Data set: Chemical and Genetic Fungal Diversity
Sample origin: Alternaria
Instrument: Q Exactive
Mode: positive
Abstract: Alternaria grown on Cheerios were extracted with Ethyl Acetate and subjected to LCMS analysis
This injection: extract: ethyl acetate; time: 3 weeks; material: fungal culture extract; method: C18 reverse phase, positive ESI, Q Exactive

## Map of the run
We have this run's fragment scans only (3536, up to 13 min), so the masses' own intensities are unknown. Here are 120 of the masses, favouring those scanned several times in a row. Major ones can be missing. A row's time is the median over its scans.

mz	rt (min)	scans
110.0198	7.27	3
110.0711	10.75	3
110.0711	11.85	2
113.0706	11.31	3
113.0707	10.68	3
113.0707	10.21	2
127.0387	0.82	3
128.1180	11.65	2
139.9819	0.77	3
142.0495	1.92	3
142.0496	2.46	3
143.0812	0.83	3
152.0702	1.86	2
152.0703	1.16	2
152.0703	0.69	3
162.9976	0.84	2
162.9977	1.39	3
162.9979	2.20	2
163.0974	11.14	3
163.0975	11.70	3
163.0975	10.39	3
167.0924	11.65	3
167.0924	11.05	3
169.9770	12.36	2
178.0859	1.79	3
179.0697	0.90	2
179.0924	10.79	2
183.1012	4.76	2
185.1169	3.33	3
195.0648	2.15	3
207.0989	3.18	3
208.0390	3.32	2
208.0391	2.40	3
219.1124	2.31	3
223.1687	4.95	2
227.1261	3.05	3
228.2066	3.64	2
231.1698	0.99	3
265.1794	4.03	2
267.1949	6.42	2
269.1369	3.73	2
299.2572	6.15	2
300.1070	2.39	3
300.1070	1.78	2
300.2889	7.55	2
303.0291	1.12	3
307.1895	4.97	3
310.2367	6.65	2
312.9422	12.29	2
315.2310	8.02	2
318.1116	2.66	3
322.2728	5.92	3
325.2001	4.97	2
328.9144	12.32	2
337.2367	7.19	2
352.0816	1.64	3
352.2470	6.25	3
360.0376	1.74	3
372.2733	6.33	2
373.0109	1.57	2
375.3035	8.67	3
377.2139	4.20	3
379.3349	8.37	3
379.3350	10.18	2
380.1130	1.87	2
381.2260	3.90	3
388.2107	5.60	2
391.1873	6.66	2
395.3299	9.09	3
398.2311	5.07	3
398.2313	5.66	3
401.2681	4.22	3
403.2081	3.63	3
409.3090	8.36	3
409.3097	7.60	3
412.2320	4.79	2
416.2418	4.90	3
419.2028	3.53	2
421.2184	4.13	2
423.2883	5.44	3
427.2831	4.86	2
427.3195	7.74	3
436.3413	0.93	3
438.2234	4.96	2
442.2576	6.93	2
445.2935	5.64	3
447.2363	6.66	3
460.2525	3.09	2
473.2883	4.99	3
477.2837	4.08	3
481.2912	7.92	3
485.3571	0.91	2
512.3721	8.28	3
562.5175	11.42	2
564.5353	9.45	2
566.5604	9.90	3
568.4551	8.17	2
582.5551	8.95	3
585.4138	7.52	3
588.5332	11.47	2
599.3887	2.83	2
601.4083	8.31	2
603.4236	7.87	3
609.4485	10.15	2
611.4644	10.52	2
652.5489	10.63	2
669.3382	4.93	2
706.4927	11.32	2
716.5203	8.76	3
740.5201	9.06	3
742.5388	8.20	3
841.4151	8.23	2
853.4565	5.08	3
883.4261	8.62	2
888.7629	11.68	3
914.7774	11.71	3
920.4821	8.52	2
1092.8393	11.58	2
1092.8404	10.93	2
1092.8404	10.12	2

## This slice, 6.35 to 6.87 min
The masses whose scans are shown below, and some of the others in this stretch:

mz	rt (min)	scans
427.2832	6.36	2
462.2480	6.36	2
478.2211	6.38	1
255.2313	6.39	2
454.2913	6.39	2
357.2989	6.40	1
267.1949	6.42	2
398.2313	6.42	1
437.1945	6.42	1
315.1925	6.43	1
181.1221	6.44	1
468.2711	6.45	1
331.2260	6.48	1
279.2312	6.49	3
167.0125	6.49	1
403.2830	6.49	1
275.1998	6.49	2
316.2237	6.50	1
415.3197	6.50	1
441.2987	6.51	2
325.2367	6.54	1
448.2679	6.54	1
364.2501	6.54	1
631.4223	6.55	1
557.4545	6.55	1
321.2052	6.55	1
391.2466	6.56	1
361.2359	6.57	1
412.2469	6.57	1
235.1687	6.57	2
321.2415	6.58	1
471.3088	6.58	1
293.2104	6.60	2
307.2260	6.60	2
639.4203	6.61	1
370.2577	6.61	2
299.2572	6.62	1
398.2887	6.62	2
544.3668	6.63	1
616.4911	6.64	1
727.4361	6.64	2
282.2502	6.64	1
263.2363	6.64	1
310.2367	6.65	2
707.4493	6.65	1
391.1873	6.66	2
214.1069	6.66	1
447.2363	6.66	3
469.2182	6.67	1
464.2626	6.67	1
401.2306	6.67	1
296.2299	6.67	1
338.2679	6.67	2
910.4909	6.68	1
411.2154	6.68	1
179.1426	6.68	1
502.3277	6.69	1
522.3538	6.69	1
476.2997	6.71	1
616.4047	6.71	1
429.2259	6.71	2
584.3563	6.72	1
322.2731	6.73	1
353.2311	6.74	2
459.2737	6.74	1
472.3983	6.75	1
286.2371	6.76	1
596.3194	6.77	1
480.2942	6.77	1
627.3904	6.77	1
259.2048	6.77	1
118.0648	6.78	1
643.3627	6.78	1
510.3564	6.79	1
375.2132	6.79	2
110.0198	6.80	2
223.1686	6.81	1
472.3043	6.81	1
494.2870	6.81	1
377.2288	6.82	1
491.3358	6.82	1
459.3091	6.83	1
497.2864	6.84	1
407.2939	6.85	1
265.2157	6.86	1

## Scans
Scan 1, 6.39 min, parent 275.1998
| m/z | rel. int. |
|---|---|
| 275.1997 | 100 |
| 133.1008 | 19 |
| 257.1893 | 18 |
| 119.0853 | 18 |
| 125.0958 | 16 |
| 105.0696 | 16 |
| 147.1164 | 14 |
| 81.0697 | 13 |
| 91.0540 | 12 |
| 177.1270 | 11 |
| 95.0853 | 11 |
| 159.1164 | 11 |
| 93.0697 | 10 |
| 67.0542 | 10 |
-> Composition C18H27O2+; not identified further. (p = 1.00).
Annotated peaks: 67.0542 = C5H7+; 81.0697 = C6H9+; 91.0540 = C7H7+; 93.0697 = C7H9+; 95.0853 = C7H11+; 105.0696 = C8H9+; 119.0853 = C9H11+; 125.0958 = C8H13O+; 147.1164 = C11H15+; 159.1164 = C12H15+; 177.1270 = C12H17O+; 257.1893 = C18H25O+; 275.1997 = precursor

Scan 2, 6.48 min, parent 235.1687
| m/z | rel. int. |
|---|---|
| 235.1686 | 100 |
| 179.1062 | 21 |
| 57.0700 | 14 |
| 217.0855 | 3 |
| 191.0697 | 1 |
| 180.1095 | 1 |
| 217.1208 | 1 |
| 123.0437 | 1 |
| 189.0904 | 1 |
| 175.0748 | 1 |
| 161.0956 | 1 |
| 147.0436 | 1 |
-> [M+H]+ of C15H22O2, probably 3,5-Ditert-butyl-4-hydroxybenzaldehyde, CC(C)(C)c1cc(C=O)cc(C(C)(C)C)c1O. (p = 0.87).
Annotated peaks: 57.0700 = C4H9+; 123.0437 = C7H7O2+; 179.1062 = C11H15O2+; 235.1686 = precursor
Structure candidates for C15H22O2 [M+H]+, most likely first: 3,5-Ditert-butyl-4-hydroxybenzaldehyde, CC(C)(C)c1cc(C=O)cc(C(C)(C)C)c1O: 0.87; 3,5-Di-tert-butylsalicylaldehyde, CC(C)(C)c1cc(C=O)c(O)c(C(C)(C)C)c1: 0.06; other: 0.07

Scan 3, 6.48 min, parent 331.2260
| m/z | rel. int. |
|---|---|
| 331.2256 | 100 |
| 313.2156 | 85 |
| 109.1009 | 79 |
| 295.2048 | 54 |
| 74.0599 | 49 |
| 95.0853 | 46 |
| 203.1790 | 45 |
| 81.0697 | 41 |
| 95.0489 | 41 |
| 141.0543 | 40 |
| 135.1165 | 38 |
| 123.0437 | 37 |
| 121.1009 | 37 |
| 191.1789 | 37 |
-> Composition C21H31O3+; not identified further. (p = 1.00).
Annotated peaks: 81.0697 = C6H9+; 95.0489 = C6H7O+; 95.0853 = C7H11+; 109.1009 = C8H13+; 123.0437 = C7H7O2+; 135.1165 = C10H15+; 141.0543 = C7H9O3+; 191.1789 = C14H23+; 203.1790 = C15H23+; 295.2048 = C21H27O+; 313.2156 = C21H29O2+; 331.2256 = precursor

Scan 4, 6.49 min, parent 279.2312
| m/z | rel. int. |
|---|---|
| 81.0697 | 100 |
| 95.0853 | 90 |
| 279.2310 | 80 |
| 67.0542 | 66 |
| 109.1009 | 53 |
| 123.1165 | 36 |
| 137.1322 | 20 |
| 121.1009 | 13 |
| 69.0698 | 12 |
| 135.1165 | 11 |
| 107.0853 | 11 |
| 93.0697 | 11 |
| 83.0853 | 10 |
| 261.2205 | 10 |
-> Composition C18H31O2+; not identified further. (p = 1.00).
Annotated peaks: 67.0542 = C5H7+; 69.0698 = C5H9+; 81.0697 = C6H9+; 83.0853 = C6H11+; 93.0697 = C7H9+; 95.0853 = C7H11+; 107.0853 = C8H11+; 109.1009 = C8H13+; 123.1165 = C9H15+; 135.1165 = C10H15+; 137.1322 = C10H17+; 261.2205 = C18H29O+; 279.2310 = precursor

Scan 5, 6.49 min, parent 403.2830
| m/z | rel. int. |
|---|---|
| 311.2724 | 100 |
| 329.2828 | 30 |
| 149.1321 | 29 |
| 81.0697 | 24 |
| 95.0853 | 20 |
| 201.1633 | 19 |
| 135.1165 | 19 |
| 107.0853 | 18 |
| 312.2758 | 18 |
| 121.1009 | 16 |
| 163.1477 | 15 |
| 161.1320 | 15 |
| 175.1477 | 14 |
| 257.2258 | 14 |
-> Ion C25H39O4+, likely [M+H]+ of C25H38O4; structure open. (p = 0.81).
Annotated peaks: 81.0697 = C6H9+; 95.0853 = C7H11+; 107.0853 = C8H11+; 135.1165 = C10H15+; 149.1321 = C11H17+; 161.1320 = C12H17+; 163.1477 = C12H19+; 175.1477 = C13H19+; 201.1633 = C15H21+; 257.2258 = C19H29+; 311.2724 = C23H35+; 329.2828 = C23H37O+

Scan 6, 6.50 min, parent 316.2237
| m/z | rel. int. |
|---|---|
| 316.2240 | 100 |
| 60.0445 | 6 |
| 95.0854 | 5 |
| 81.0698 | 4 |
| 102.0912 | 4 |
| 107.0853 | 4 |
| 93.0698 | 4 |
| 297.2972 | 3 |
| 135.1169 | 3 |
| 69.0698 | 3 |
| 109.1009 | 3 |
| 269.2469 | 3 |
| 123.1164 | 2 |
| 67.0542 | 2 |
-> Small ions: 135.1169 C10H15+, 123.1164 C9H15+, 109.1009 C8H13+, 107.0853 C8H11+, 102.0912 C5H12NO+, 95.0854 C7H11+, 93.0698 C7H9+, 81.0698 C6H9+, 69.0698 C5H9+, 67.0542 C5H7+, 60.0445 C2H6NO+.

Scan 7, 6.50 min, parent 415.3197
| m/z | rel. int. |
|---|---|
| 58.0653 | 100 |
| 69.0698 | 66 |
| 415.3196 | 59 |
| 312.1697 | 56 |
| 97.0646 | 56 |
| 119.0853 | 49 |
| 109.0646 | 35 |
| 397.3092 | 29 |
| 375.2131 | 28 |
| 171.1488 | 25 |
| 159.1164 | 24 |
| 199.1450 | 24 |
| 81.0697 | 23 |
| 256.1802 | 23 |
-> Composition C27H43O3+; not identified further. (p = 1.00).
Annotated peaks: 69.0698 = C5H9+; 81.0697 = C6H9+; 97.0646 = C6H9O+; 109.0646 = C7H9O+; 119.0853 = C9H11+; 159.1164 = C12H15+; 397.3092 = C27H41O2+; 415.3196 = precursor

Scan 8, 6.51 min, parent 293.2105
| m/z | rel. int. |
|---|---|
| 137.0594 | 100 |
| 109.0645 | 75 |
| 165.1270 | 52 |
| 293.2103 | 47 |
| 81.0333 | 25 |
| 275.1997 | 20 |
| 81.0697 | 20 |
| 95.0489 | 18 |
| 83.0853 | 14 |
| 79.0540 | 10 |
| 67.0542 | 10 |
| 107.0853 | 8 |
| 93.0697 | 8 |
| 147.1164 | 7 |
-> Composition C18H29O3+; not identified further. (p = 0.99).
Annotated peaks: 67.0542 = C5H7+; 79.0540 = C6H7+; 81.0333 = C5H5O+; 81.0697 = C6H9+; 83.0853 = C6H11+; 93.0697 = C7H9+; 95.0489 = C6H7O+; 107.0853 = C8H11+; 109.0645 = C7H9O+; 137.0594 = C8H9O2+; 147.1164 = C11H15+; 165.1270 = C11H17O+; 275.1997 = C18H27O2+; 293.2103 = precursor

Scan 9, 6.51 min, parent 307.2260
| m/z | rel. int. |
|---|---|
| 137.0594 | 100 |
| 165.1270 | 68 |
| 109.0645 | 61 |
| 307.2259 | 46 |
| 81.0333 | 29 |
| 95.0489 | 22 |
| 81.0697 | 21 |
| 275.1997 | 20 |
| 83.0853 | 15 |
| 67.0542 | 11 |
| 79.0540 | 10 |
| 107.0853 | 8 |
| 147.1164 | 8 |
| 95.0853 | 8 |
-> Composition C19H31O3+; not identified further. (p = 1.00).
Annotated peaks: 67.0542 = C5H7+; 79.0540 = C6H7+; 81.0333 = C5H5O+; 81.0697 = C6H9+; 83.0853 = C6H11+; 95.0489 = C6H7O+; 95.0853 = C7H11+; 107.0853 = C8H11+; 109.0645 = C7H9O+; 137.0594 = C8H9O2+; 147.1164 = C11H15+; 165.1270 = C11H17O+; 275.1997 = C18H27O2+; 307.2259 = precursor

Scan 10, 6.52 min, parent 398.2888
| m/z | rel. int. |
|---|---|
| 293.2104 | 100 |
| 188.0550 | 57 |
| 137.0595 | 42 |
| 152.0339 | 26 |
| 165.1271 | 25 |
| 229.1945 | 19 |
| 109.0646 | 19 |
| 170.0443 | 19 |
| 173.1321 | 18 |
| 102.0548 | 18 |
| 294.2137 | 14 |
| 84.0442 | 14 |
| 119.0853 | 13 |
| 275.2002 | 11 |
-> Tentative composition C22H40NO5+. This scan alone may not settle the call. (p = 0.83).
Annotated peaks: 109.0646 = C7H9O+; 119.0853 = C9H11+; 137.0595 = C8H9O2+; 152.0339 = C7H6NO3+; 165.1271 = C11H17O+; 170.0443 = C7H8NO4+; 173.1321 = C13H17+; 188.0550 = C7H10NO5+; 293.2104 = C18H29O3+

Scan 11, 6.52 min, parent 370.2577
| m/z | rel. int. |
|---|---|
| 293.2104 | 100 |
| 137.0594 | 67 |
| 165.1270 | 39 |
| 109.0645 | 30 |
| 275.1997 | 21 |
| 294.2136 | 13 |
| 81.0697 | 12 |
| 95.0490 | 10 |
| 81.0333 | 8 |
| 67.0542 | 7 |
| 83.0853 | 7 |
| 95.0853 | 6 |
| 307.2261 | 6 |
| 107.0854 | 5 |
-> Ion C20H36NO5+, likely [M+NH4]+ of C20H32O5; structure open. (p = 0.88).
Annotated peaks: 67.0542 = C5H7+; 81.0333 = C5H5O+; 81.0697 = C6H9+; 83.0853 = C6H11+; 95.0490 = C6H7O+; 95.0853 = C7H11+; 107.0854 = C8H11+; 109.0645 = C7H9O+; 137.0594 = C8H9O2+; 165.1270 = C11H17O+; 275.1997 = C18H27O2+; 293.2104 = C18H29O3+; 307.2261 = C19H31O3+

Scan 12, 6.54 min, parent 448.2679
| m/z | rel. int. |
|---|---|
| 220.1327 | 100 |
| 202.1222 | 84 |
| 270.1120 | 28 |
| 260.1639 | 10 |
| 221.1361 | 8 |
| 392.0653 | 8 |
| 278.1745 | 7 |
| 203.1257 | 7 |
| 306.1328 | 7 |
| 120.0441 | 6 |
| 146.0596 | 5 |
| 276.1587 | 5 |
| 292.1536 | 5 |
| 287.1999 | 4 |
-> Tentative composition C25H38NO6+. This scan alone may not settle the call. (p = 0.79).
Annotated peaks: 120.0441 = C7H6NO+; 146.0596 = C9H8NO+; 202.1222 = C13H16NO+; 220.1327 = C13H18NO2+; 260.1639 = C16H22NO2+; 276.1587 = C16H22NO3+; 278.1745 = C16H24NO3+; 287.1999 = C19H27O2+; 292.1536 = C16H22NO4+; 306.1328 = C16H20NO5+

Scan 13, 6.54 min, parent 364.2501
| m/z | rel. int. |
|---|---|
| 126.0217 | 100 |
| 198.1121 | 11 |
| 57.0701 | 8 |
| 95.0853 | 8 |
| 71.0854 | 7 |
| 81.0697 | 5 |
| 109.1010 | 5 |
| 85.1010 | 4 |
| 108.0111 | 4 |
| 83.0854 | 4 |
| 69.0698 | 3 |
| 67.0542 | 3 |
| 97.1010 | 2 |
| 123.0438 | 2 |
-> Tentative: Tau-C16:0 (C18H37NO4S, [M+H]+), CCCCCCCCCCCCCCCC(=O)NCCS(=O)(=O)O, or a close isomer. Chain isomers are possible.
Annotated peaks: 57.0701 = C4H9+; 67.0542 = C5H7+; 69.0698 = C5H9+; 71.0854 = C5H11+; 81.0697 = C6H9+; 83.0854 = C6H11+; 85.1010 = C6H13+; 95.0853 = C7H11+; 97.1010 = C7H13+; 108.0111 = C2H6NO2S+; 109.1010 = C8H13+; 126.0217 = C2H8NO3S+

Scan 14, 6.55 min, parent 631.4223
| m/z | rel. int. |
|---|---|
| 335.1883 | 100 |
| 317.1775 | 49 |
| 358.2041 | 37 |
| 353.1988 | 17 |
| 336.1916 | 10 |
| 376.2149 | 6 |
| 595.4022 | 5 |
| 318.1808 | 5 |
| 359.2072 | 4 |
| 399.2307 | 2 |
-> Tentative composition C33H60NO10+. The selected precursor is its M+1 isotope peak. (p = 0.57)

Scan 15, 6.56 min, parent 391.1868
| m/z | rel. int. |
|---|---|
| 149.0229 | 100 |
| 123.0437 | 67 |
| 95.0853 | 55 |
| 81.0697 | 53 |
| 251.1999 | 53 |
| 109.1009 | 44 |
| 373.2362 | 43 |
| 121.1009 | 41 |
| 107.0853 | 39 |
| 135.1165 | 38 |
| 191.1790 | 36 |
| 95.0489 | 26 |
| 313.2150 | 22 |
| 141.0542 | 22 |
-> Appears at about the same time as scan 11, and together they fit one molecule, C20H32O5, as [M+NH4]+ there and [M+K]+ here. From this scan alone: Tentative composition C23H28NaO4+. Another ion of the same compound would help confirm this. (p = 0.87).
Annotated peaks: 81.0697 = C6H9+; 95.0489 = C6H7O+; 95.0853 = C7H11+; 107.0853 = C8H11+; 109.1009 = C8H13+; 123.0437 = C7H7O2+; 135.1165 = C10H15+; 141.0542 = C7H9O3+; 149.0229 = C8H5O3+; 191.1790 = C14H23+

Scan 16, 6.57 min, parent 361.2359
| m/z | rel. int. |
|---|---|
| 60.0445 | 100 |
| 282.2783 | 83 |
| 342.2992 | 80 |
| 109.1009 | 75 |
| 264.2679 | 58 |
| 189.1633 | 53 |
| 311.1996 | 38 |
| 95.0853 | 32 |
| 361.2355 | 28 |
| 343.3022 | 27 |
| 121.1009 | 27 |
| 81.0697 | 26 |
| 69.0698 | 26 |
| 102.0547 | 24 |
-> Ion C22H33O4+, likely [M+H]+ of C22H32O4; structure open. (p = 0.81).
Annotated peaks: 69.0698 = C5H9+; 81.0697 = C6H9+; 95.0853 = C7H11+; 109.1009 = C8H13+; 189.1633 = C14H21+; 311.1996 = C21H27O2+; 361.2355 = precursor
Structure candidates for C22H32O4 [M+H]+, most likely first: Guignardone Y, COC1CC(O)C2=C(CC3C(C(C)=CCC=C(C)C)CCC3(C)O2)C1=O: 0.18; other: 0.82

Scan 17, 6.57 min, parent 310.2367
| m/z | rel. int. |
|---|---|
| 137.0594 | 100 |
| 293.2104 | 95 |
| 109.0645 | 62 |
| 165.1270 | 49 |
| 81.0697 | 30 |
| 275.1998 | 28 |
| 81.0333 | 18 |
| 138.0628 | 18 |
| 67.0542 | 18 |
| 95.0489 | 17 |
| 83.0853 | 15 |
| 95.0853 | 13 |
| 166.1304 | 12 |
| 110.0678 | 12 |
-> Composition C18H32NO3+; not identified further. (p = 0.99).
Annotated peaks: 67.0542 = C5H7+; 81.0333 = C5H5O+; 81.0697 = C6H9+; 83.0853 = C6H11+; 95.0489 = C6H7O+; 95.0853 = C7H11+; 109.0645 = C7H9O+; 137.0594 = C8H9O2+; 165.1270 = C11H17O+; 275.1998 = C18H27O2+; 293.2104 = C18H29O3+

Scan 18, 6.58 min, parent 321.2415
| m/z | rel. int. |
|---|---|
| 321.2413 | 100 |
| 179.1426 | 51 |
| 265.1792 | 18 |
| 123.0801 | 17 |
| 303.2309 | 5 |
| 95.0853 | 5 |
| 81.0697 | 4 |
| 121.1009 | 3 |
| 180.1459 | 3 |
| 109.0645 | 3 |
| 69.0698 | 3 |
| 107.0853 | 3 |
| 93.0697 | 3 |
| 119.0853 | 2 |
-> Tentatively the lipid FA 20:4;O (C20H32O3, [M+H]+). (p = 0.53).
Annotated peaks: 69.0698 = C5H9+; 81.0697 = C6H9+; 93.0697 = C7H9+; 95.0853 = C7H11+; 107.0853 = C8H11+; 109.0645 = C7H9O+; 119.0853 = C9H11+; 123.0801 = C8H11O+; 179.1426 = C12H19O+; 265.1792 = C16H25O3+; 303.2309 = C20H31O2+; 321.2413 = precursor

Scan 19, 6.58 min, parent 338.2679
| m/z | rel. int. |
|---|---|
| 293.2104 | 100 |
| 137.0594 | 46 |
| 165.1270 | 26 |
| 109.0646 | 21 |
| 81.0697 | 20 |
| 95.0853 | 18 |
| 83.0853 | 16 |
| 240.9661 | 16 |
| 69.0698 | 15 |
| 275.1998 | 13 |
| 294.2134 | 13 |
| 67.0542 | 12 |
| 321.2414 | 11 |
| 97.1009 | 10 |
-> Composition C20H36NO3+; not identified further. (p = 0.99).
Annotated peaks: 67.0542 = C5H7+; 69.0698 = C5H9+; 81.0697 = C6H9+; 83.0853 = C6H11+; 95.0853 = C7H11+; 97.1009 = C7H13+; 109.0646 = C7H9O+; 137.0594 = C8H9O2+; 165.1270 = C11H17O+; 275.1998 = C18H27O2+; 293.2104 = C18H29O3+; 321.2414 = C20H33O3+

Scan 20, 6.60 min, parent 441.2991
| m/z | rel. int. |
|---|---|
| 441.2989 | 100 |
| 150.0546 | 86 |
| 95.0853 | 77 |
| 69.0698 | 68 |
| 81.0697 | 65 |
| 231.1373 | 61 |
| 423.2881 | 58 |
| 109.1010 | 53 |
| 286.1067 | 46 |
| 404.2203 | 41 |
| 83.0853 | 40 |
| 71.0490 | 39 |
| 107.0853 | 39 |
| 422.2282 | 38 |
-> Composition C28H41O4+; not identified further. This scan alone may not settle the call. (p = 0.97).
Annotated peaks: 69.0698 = C5H9+; 71.0490 = C4H7O+; 81.0697 = C6H9+; 83.0853 = C6H11+; 95.0853 = C7H11+; 107.0853 = C8H11+; 109.1010 = C8H13+; 231.1373 = C15H19O2+; 423.2881 = C28H39O3+; 441.2989 = precursor

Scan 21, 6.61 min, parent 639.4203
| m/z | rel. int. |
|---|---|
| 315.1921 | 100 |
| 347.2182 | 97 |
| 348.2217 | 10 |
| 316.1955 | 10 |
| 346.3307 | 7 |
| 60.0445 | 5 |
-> Ion C37H60NaO7+, likely [M+Na]+ of C37H60O7; structure open. (p = 0.83).
Annotated peaks: 315.1921 = C18H28NaO3+; 347.2182 = C19H32NaO4+

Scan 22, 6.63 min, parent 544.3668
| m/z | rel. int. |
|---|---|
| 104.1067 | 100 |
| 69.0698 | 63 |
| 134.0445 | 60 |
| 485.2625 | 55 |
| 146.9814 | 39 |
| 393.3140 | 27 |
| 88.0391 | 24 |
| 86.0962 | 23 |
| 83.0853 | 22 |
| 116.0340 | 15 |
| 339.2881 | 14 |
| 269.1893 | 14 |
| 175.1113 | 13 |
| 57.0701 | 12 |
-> Tentative composition C25H54NO11+. The call may need more than this one scan. (p = 0.70).
Annotated peaks: 57.0701 = C4H9+; 69.0698 = C5H9+; 83.0853 = C6H11+; 175.1113 = C12H15O+; 269.1893 = C19H25O+

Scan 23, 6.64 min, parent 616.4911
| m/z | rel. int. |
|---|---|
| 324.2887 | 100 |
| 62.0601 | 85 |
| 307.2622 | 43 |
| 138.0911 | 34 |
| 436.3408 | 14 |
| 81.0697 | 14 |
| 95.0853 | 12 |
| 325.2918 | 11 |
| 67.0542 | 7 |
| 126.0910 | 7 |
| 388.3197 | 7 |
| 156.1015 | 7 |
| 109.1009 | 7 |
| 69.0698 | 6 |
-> Tentative formulas, best first: C38H66NO5+ 0.87. Under C38H66NO5+: peaks explained: 436.3408 C26H46NO4+, 388.3197 C25H42NO2+, 324.2887 C20H38NO2+, 307.2622 C20H35O2+, 156.1015 C8H14NO2+, 109.1009 C8H13+, 95.0853 C7H11+, 81.0697 C6H9+, 69.0698 C5H9+, 67.0542 C5H7+.

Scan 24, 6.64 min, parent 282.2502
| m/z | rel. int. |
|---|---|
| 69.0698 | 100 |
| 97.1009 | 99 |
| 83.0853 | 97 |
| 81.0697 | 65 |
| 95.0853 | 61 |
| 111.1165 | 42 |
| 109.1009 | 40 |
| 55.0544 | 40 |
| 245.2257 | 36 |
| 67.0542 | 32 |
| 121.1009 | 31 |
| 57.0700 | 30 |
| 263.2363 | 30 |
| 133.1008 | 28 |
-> Composition C18H33O2+; not identified further. The selected precursor is its M+1 isotope peak. (p = 0.96)

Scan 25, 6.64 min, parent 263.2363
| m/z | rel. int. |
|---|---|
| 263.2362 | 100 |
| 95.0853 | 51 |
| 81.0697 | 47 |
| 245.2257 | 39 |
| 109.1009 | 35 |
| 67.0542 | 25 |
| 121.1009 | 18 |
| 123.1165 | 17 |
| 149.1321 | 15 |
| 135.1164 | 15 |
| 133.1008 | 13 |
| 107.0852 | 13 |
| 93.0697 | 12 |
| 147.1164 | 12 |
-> Composition C18H31O+; not identified further. (p = 1.00).
Annotated peaks: 67.0542 = C5H7+; 81.0697 = C6H9+; 93.0697 = C7H9+; 95.0853 = C7H11+; 107.0852 = C8H11+; 109.1009 = C8H13+; 123.1165 = C9H15+; 135.1164 = C10H15+; 147.1164 = C11H15+; 149.1321 = C11H17+; 245.2257 = C18H29+; 263.2362 = precursor

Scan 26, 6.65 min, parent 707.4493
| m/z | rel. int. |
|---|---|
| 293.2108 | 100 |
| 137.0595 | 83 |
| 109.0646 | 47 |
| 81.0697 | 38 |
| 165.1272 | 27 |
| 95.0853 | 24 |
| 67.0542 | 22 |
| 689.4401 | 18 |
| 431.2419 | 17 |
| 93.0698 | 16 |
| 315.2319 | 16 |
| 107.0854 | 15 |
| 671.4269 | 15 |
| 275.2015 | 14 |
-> Tentative formulas, best first: C43H63O8+ 0.86. The first would be C43H62O8 as [M+H]+. Under C43H63O8+: fragment formulas: 689.4401 C43H61O7+, 431.2419 C25H35O6+, 315.2319 C21H31O2+, 293.2108 C18H29O3+, 165.1272 C11H17O+, 137.0595 C8H9O2+, 109.0646 C7H9O+, 107.0854 C8H11+, 95.0853 C7H11+, 93.0698 C7H9+, 81.0697 C6H9+, 67.0542 C5H7+. Losses from the precursor: H2O to 689.4401, 2 H2O to 671.4269.

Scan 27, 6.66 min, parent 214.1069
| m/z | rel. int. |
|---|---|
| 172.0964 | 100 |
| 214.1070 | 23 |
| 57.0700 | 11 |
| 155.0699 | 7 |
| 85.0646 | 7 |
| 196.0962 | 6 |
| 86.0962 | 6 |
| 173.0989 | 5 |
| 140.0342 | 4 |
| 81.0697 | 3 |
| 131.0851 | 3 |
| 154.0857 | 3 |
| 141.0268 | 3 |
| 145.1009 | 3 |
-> Composition C10H16NO4+; not identified further. (p = 1.00).
Annotated peaks: 57.0700 = C4H9+; 85.0646 = C5H9O+; 86.0962 = C5H12N+; 155.0699 = C8H11O3+; 172.0964 = C8H14NO3+; 196.0962 = C10H14NO3+; 214.1070 = precursor

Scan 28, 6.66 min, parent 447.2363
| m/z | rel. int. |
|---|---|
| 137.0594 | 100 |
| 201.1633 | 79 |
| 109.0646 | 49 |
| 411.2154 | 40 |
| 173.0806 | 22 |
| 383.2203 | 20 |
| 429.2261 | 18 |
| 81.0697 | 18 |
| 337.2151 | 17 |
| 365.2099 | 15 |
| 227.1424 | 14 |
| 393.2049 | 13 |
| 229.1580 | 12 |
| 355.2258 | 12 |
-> Composition C25H35O7+; not identified further. (p = 0.98).
Annotated peaks: 81.0697 = C6H9+; 109.0646 = C7H9O+; 137.0594 = C8H9O2+; 173.0806 = C8H13O4+; 201.1633 = C15H21+; 227.1424 = C16H19O+; 229.1580 = C16H21O+; 337.2151 = C23H29O2+; 355.2258 = C23H31O3+; 365.2099 = C24H29O3+; 383.2203 = C24H31O4+; 393.2049 = C25H29O4+; 411.2154 = C25H31O5+; 429.2261 = C25H33O6+

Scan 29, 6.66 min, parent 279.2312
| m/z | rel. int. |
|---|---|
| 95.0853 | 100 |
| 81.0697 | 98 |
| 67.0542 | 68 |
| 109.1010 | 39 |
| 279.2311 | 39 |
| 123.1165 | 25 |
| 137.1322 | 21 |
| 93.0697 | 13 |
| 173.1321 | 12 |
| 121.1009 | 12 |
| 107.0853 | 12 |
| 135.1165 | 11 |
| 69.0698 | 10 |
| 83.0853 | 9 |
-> Composition C18H31O2+; not identified further. (p = 1.00).
Annotated peaks: 67.0542 = C5H7+; 69.0698 = C5H9+; 81.0697 = C6H9+; 83.0853 = C6H11+; 93.0697 = C7H9+; 95.0853 = C7H11+; 107.0853 = C8H11+; 109.1010 = C8H13+; 123.1165 = C9H15+; 135.1165 = C10H15+; 137.1322 = C10H17+; 279.2311 = precursor

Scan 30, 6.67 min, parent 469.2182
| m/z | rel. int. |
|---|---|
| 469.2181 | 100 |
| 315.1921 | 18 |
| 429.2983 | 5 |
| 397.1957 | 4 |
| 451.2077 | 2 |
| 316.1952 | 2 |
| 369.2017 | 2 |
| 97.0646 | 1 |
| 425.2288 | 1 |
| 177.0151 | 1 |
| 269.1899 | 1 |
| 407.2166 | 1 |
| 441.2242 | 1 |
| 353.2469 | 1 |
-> Ion C25H34NaO7+, likely [M+Na]+ of C25H34O7; structure open. (p = 0.97).
Annotated peaks: 97.0646 = C6H9O+; 177.0151 = C7H6NaO4+; 315.1921 = C18H28NaO3+; 369.2017 = C21H30NaO4+; 425.2288 = C24H34NaO5+; 451.2077 = C25H32NaO6+; 469.2181 = precursor

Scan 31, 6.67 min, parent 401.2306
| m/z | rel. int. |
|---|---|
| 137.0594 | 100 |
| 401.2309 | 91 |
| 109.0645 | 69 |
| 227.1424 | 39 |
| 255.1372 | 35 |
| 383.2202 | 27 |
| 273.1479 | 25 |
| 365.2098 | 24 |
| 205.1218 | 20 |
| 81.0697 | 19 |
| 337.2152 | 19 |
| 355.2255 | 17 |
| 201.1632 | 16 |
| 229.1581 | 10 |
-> Tentative composition C24H33O5+. This scan alone may not settle the call. (p = 0.78).
Annotated peaks: 81.0697 = C6H9+; 109.0645 = C7H9O+; 137.0594 = C8H9O2+; 201.1632 = C15H21+; 205.1218 = C13H17O2+; 227.1424 = C16H19O+; 229.1581 = C16H21O+; 255.1372 = C17H19O2+; 273.1479 = C17H21O3+; 337.2152 = C23H29O2+; 355.2255 = C23H31O3+; 365.2098 = C24H29O3+; 383.2202 = C24H31O4+; 401.2309 = precursor

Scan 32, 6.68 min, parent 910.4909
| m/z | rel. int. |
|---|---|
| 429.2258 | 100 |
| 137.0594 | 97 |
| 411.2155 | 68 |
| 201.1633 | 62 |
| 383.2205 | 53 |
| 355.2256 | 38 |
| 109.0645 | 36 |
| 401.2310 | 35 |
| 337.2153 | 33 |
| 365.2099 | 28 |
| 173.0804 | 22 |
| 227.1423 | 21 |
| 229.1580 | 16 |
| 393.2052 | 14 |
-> Small ions: 173.0804 C8H13O4+, 137.0594 C8H9O2+, 109.0645 C7H9O+.

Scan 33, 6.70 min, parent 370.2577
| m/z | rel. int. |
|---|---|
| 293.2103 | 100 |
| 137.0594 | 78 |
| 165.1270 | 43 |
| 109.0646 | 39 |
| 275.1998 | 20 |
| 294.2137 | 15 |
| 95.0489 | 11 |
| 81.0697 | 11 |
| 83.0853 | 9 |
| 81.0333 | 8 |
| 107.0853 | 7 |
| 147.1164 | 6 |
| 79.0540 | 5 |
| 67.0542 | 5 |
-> Ion C20H36NO5+, likely [M+NH4]+ of C20H32O5; structure open. (p = 0.88).
Annotated peaks: 67.0542 = C5H7+; 79.0540 = C6H7+; 81.0333 = C5H5O+; 81.0697 = C6H9+; 83.0853 = C6H11+; 95.0489 = C6H7O+; 107.0853 = C8H11+; 109.0646 = C7H9O+; 137.0594 = C8H9O2+; 147.1164 = C11H15+; 165.1270 = C11H17O+; 275.1998 = C18H27O2+; 293.2103 = C18H29O3+

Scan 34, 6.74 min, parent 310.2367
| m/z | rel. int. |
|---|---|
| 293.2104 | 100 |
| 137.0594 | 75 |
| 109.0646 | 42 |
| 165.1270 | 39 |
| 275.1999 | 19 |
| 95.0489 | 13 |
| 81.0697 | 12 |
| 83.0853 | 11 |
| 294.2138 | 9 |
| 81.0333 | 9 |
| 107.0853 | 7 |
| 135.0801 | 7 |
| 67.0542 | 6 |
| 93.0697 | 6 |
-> Composition C18H32NO3+; not identified further. (p = 0.99).
Annotated peaks: 67.0542 = C5H7+; 81.0333 = C5H5O+; 81.0697 = C6H9+; 83.0853 = C6H11+; 93.0697 = C7H9+; 95.0489 = C6H7O+; 107.0853 = C8H11+; 109.0646 = C7H9O+; 135.0801 = C9H11O+; 137.0594 = C8H9O2+; 165.1270 = C11H17O+; 275.1999 = C18H27O2+; 293.2104 = C18H29O3+

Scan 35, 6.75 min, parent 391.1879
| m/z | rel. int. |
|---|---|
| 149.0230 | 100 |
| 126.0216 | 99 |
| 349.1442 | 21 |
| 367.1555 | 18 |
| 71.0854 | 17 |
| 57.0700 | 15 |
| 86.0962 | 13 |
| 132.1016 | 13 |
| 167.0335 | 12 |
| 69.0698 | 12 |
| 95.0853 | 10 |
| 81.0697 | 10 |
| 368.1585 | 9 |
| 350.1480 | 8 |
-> This mass peaks at the same time as that of scan 11, and together they fit one molecule, C20H32O5, as [M+NH4]+ there and [M+K]+ here. Going by this scan only: Small ions: 132.1016 C6H14NO2+, 95.0853 C7H11+, 86.0962 C5H12N+, 81.0697 C6H9+, 71.0854 C5H11+, 69.0698 C5H9+, 57.0700 C4H9+.

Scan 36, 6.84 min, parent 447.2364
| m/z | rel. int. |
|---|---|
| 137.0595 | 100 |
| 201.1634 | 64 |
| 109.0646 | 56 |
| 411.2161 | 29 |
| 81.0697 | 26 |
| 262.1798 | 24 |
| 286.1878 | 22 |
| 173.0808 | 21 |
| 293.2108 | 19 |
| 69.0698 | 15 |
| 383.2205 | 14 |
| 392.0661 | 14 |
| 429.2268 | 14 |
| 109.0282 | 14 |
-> Appears at about the same time as scan 30, and together they fit one molecule, C25H34O7, as [M+Na]+ there and [M+H]+ here. That would make the ion C25H35O7+.
Annotated peaks: 69.0698 = C5H9+; 81.0697 = C6H9+; 109.0282 = C6H5O2+; 109.0646 = C7H9O+; 137.0595 = C8H9O2+; 173.0808 = C8H13O4+; 201.1634 = C15H21+; 293.2108 = C18H29O3+; 383.2205 = C24H31O4+; 411.2161 = C25H31O5+; 429.2268 = C25H33O6+

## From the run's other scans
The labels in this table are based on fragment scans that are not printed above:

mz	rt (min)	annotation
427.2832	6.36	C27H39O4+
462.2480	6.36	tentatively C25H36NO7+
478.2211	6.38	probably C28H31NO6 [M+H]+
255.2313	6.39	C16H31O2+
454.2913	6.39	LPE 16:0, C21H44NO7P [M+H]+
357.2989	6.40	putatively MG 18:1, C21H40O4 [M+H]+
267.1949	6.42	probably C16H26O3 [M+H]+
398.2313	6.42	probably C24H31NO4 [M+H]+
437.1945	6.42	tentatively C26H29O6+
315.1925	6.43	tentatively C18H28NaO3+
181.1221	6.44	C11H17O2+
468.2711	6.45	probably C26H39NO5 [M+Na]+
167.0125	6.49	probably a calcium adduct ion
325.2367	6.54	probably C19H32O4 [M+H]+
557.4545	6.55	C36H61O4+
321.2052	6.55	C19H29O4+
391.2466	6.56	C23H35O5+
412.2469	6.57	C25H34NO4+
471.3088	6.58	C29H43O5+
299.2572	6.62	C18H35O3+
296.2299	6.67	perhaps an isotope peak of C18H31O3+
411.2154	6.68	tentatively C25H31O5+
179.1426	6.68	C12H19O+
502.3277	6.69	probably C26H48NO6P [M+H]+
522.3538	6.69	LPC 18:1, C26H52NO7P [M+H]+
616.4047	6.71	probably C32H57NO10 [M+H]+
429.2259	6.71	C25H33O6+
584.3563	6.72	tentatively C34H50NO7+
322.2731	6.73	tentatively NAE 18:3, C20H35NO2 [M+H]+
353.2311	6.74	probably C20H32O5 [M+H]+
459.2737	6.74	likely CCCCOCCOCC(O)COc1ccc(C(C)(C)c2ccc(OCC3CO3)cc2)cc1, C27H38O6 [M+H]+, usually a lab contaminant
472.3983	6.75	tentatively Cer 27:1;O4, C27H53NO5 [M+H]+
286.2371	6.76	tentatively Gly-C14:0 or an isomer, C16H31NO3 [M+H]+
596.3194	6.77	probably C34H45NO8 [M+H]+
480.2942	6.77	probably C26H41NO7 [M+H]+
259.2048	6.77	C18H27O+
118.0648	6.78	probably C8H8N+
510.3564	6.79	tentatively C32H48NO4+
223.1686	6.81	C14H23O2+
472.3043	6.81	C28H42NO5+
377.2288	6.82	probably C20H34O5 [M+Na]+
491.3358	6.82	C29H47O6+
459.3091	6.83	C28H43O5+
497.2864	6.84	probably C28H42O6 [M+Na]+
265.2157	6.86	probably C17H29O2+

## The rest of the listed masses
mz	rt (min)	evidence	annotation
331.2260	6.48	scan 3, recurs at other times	C21H31O3+ (perhaps background, or a peak's tail)
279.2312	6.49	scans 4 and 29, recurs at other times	C18H31O2+ (perhaps background, or a peak's tail)
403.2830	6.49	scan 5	probably C25H38O4 [M+H]+
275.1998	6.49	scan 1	C18H27O2+
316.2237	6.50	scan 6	not assigned
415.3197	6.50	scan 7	C27H43O3+
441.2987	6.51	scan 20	probably C28H41O4+
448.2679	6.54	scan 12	tentatively C25H38NO6+
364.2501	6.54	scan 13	tentatively Tau-C16:0 or an isomer, C18H37NO4S [M+H]+
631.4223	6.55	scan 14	perhaps an isotope peak of C33H60NO10+
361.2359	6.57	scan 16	probably C22H32O4 [M+H]+
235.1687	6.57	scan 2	likely 3,5-Ditert-butyl-4-hydroxybenzaldehyde, C15H22O2 [M+H]+, usually a lab contaminant
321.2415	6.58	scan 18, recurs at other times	tentatively FA 20:4;O, C20H32O3 [M+H]+ (perhaps background, or a peak's tail)
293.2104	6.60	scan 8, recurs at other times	C18H29O3+ (perhaps background, or a peak's tail)
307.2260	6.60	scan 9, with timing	probably [M+H-H2O]+ of the molecule that gives 325.2367 (C19H32O4)
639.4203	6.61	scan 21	probably C37H60O7 [M+Na]+
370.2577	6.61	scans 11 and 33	probably C20H32O5 [M+NH4]+
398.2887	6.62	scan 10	tentatively C22H40NO5+
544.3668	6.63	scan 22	tentatively C25H54NO11+
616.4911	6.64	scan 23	not assigned
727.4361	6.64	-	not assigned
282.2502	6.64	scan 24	perhaps an isotope peak of C18H33O2+
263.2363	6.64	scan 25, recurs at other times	C18H31O+ (perhaps background, or a peak's tail)
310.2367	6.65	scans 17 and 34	C18H32NO3+
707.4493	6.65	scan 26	not assigned
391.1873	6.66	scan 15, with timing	tentatively C23H28NaO4+, though it may just be [M+K]+ of the molecule that gives 370.2577 (C20H32O5)
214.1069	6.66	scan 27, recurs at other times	C10H16NO4+ (perhaps background, or a peak's tail)
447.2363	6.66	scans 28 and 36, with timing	probably [M+H]+ of the molecule that gives 469.2182 (C25H34O7)
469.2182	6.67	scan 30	probably C25H34O7 [M+Na]+
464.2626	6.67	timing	probably [M+NH4]+ of the molecule that gives 469.2182 (C25H34O7)
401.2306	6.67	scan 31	tentatively C24H33O5+
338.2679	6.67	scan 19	C20H36NO3+
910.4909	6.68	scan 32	not assigned
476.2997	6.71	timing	probably [M+NH4]+ of the molecule that gives 459.2737 (C27H38O6), usually a lab contaminant
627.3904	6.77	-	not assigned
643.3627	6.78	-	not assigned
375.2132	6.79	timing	probably [M+Na]+ of the molecule that gives 353.2311 (C20H32O5)
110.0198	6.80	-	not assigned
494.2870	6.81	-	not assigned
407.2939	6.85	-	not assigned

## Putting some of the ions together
- At 6.54 min, 2 masses probably come from one molecule, C19H32O4: 325.2367 [M+H]+ and 307.2260 [M+H-H2O]+.
- At 6.67 min, 3 masses probably come from one molecule, C25H34O7: 469.2182 [M+Na]+, 447.2363 [M+H]+ and 464.2626 [M+NH4]+.
- At 6.74 min, 2 masses probably come from one molecule, C20H32O5: 353.2311 [M+H]+ and 375.2132 [M+Na]+.
- At 6.74 min, 2 masses probably come from one molecule, likely CCCCOCCOCC(O)COc1ccc(C(C)(C)c2ccc(OCC3CO3)cc2)cc1 (C27H38O6), usually a lab contaminant: 459.2737 [M+H]+ and 476.2997 [M+NH4]+.